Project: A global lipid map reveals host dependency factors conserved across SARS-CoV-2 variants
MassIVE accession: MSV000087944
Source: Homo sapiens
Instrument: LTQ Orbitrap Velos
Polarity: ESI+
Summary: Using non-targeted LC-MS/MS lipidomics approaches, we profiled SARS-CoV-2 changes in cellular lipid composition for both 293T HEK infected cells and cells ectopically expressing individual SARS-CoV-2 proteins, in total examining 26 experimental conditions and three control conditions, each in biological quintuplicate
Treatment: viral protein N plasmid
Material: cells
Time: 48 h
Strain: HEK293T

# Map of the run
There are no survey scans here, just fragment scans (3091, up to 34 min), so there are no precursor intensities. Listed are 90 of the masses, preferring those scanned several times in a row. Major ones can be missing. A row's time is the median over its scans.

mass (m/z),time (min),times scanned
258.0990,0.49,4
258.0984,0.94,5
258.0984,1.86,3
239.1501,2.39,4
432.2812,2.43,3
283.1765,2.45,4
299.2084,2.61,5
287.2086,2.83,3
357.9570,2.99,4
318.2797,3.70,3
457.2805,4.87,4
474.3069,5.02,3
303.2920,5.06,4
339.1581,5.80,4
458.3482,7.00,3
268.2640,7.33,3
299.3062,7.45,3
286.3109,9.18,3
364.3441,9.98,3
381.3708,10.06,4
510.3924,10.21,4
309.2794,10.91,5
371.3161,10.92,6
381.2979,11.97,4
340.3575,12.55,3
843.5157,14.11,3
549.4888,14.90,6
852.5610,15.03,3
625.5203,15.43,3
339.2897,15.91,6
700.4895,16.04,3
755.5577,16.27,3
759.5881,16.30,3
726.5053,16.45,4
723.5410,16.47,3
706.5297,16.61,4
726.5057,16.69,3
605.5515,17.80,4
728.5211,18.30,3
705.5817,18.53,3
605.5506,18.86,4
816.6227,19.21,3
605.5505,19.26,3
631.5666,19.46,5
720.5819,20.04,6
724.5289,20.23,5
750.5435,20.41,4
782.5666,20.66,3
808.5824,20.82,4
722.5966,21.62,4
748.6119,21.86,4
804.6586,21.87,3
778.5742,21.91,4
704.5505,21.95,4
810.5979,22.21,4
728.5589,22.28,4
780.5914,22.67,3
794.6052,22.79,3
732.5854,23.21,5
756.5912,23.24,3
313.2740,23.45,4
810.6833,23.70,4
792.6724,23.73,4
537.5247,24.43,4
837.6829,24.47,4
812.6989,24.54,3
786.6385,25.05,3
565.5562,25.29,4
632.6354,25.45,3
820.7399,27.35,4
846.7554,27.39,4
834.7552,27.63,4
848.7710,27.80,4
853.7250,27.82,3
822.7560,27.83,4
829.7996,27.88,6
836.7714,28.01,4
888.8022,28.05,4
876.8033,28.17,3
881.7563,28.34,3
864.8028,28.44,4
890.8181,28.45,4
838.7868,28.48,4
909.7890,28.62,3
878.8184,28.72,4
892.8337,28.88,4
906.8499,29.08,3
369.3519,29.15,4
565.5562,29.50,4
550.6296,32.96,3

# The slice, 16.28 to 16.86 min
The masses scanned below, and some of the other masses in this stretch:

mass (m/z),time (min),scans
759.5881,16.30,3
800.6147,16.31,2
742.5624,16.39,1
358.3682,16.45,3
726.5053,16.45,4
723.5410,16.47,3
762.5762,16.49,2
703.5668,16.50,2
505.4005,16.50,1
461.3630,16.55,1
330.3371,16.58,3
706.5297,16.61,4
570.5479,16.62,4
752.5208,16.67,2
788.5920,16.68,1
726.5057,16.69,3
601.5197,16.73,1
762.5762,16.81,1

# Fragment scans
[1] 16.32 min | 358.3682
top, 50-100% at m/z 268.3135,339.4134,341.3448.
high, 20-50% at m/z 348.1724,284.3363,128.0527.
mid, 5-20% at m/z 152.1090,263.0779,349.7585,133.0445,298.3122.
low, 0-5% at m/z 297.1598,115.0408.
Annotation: The ion is C22H48NO2+.

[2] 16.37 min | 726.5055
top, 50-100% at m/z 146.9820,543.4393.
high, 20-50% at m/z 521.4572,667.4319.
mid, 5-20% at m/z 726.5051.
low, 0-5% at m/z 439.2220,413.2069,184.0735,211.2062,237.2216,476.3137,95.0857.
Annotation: Likely formula C38H74NO8P ([M+Na]+, ion C38H74NNaO8P+). (p = 0.87). Likely class: Glycerophospholipids.
Peaks: 146.9820: C2H5NaO4P+; 521.4572: C33H61O4+; 543.4393: C33H60NaO4+; 667.4319: C35H65NaO8P+; 726.5051: precursor

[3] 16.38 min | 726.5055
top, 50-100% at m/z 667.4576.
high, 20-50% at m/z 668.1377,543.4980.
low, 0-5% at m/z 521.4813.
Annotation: Likely formula C38H74NO8P ([M+Na]+, ion C38H74NNaO8P+). (p = 0.81). Likely class: Glycerophospholipids. A better scan would help confirm this.
Peaks: 543.4980: C33H67O5+

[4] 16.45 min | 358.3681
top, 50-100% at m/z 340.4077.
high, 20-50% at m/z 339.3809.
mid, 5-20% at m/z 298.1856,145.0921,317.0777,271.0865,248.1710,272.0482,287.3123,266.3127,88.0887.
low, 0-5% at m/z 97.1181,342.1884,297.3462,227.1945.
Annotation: Tentative composition C22H48NO2+.

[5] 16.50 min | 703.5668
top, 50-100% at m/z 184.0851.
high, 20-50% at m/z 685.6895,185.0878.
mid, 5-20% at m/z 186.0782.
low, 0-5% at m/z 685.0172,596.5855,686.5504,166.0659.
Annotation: Tentative composition C47H75O4+. A better scan would help confirm this. Much of the strong signal is not assigned to this ion.

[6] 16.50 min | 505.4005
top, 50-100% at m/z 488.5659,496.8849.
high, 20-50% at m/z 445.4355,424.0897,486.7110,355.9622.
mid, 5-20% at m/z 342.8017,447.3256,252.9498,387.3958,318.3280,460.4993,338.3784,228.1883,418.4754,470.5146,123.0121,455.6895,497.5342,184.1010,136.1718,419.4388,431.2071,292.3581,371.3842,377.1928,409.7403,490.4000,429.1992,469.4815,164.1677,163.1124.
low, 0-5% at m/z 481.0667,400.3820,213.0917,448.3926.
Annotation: Tentative composition C30H53N2O4+. A better scan would help confirm this.

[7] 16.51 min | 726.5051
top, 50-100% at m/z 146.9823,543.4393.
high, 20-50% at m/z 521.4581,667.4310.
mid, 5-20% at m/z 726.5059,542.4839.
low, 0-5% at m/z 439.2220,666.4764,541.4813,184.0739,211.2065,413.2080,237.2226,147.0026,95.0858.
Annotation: Likely formula C38H74NO8P ([M+Na]+, ion C38H74NNaO8P+). (p = 0.87). Likely class: Glycerophospholipids.
Peaks: 146.9823: C2H5NaO4P+; 521.4581: C33H61O4+; 543.4393: C33H60NaO4+; 667.4310: C35H65NaO8P+; 726.5059: precursor

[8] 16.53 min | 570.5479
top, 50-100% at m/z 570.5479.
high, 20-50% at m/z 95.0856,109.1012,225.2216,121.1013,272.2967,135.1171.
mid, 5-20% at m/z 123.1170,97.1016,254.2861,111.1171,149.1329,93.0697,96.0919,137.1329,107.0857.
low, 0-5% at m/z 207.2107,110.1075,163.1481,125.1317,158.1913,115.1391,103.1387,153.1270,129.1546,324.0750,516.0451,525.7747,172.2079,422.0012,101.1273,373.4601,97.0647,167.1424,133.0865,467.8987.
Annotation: Tentative composition C35H72NO4+. A better scan would help confirm this. (p = 0.74).
Peaks: 93.0697: C7H9+; 95.0856: C7H11+; 97.1016: C7H13+; 107.0857: C8H11+; 109.1012: C8H13+; 111.1171: C8H15+; 121.1013: C9H13+; 123.1170: C9H15+; 125.1317: C9H17+; 135.1171: C10H15+; 137.1329: C10H17+; 149.1329: C11H17+; 153.1270: C10H17O+; 158.1913: C10H24N+; 163.1481: C12H19+; 207.2107: C15H27+; 225.2216: C15H29O+; 570.5479: precursor

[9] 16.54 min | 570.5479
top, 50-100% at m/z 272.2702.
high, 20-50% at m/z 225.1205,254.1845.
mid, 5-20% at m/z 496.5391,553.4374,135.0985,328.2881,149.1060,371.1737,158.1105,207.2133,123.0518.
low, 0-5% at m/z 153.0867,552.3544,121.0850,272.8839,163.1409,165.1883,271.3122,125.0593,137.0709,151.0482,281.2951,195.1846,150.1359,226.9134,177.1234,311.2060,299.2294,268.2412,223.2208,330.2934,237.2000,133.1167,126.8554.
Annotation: Tentative composition C35H72NO4+. A better scan would help confirm this.

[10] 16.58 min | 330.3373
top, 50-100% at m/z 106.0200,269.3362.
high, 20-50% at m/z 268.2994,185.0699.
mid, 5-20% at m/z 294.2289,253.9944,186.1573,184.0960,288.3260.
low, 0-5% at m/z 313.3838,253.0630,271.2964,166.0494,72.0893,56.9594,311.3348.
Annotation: Tentative composition C20H44NO2+. Much of the strong signal is not assigned to this ion.

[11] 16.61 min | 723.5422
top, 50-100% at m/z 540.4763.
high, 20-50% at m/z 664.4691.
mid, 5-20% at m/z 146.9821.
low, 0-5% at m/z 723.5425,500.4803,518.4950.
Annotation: A weak lead: SM 34:2;O2, C39H77N2O6P, [M+Na]+. (p = 0.55).
Peaks: 146.9821: C2H5NaO4P+; 540.4763: C34H63NNaO2+; 664.4691: C36H68NNaO6P+; 723.5425: precursor

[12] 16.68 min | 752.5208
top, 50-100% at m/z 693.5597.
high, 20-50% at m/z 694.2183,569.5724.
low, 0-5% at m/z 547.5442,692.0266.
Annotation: The ion is C40H76NNaO8P+. A better scan would help confirm this. Much of the strong signal is not assigned to this ion.

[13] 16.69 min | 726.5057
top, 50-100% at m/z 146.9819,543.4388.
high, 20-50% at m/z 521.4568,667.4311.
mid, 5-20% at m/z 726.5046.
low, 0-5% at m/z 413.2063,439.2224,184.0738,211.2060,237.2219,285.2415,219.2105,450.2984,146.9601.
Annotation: Likely formula C38H74NO8P ([M+Na]+, ion C38H74NNaO8P+). (p = 0.87). Likely class: Glycerophospholipids.
Peaks: 146.9819: C2H5NaO4P+; 521.4568: C33H61O4+; 543.4388: C33H60NaO4+; 667.4311: C35H65NaO8P+; 726.5046: precursor

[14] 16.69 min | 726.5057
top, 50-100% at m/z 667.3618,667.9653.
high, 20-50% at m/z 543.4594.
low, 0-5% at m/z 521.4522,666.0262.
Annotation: Tentative composition C38H74NNaO8P+. A better scan would help confirm this. Much of the strong signal is not assigned to this ion.

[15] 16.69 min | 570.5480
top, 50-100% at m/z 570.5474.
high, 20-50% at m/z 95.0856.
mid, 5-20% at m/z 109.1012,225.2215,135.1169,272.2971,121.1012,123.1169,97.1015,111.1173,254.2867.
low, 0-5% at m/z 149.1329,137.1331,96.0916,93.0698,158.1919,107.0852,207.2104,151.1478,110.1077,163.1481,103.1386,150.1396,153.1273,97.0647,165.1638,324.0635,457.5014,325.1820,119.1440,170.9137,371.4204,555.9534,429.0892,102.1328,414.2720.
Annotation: Tentative composition C35H72NO4+. A better scan would help confirm this. (p = 0.64).
Peaks: 93.0698: C7H9+; 95.0856: C7H11+; 97.0647: C6H9O+; 97.1015: C7H13+; 107.0852: C8H11+; 109.1012: C8H13+; 111.1173: C8H15+; 121.1012: C9H13+; 123.1169: C9H15+; 135.1169: C10H15+; 137.1331: C10H17+; 149.1329: C11H17+; 151.1478: C11H19+; 153.1273: C10H17O+; 163.1481: C12H19+; 165.1638: C12H21+; 207.2104: C15H27+; 225.2215: C15H29O+; 570.5474: precursor

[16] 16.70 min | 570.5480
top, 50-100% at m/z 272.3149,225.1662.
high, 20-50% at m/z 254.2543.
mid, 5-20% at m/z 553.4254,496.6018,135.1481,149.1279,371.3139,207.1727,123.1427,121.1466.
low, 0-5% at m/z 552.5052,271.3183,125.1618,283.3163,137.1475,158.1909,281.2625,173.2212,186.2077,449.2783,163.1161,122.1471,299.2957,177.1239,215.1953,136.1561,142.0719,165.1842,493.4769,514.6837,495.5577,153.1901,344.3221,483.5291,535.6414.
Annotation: Tentative composition C35H72NO4+. A better scan would help confirm this. Much of the strong signal is not assigned to this ion.

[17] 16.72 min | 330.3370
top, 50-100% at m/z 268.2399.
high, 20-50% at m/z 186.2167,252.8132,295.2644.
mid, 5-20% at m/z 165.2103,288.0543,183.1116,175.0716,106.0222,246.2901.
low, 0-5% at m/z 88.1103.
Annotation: Tentative composition C20H44NO2+. Much of the strong signal is not assigned to this ion.

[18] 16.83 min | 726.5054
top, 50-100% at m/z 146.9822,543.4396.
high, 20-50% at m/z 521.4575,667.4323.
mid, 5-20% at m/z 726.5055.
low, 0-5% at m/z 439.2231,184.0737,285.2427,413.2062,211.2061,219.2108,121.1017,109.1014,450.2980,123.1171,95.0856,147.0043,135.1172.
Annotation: Likely formula C38H74NO8P ([M+Na]+, ion C38H74NNaO8P+). (p = 0.87). Likely class: Glycerophospholipids.
Peaks: 146.9822: C2H5NaO4P+; 439.2231: C21H37NaO6P+; 521.4575: C33H61O4+; 543.4396: C33H60NaO4+; 667.4323: C35H65NaO8P+; 726.5055: precursor

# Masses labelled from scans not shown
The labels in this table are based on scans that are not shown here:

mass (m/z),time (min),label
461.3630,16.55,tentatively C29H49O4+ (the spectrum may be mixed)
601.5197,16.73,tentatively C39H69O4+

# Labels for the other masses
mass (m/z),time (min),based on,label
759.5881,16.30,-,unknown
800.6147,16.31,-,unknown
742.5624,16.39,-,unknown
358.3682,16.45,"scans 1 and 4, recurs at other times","probably C22H48NO2+ (perhaps background, or a peak's tail)"
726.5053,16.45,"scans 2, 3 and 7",probably C38H74NO8P [M+Na]+
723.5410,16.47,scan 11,"tentatively SM 34:2;O2, C39H77N2O6P [M+Na]+"
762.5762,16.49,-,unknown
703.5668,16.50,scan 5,tentatively C47H75O4+ (the spectrum may be mixed)
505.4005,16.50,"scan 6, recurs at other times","tentatively C30H53N2O4+ (perhaps background, or a peak's tail)"
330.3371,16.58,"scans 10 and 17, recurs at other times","tentatively C20H44NO2+ (the spectrum may be mixed) (perhaps background, or a peak's tail)"
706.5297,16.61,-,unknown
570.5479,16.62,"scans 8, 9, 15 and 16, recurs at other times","tentatively C35H72NO4+ (perhaps background, or a peak's tail)"
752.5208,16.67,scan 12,probably C40H76NNaO8P+ (the spectrum may be mixed)
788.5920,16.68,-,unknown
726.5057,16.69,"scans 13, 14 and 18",probably C38H74NO8P [M+Na]+
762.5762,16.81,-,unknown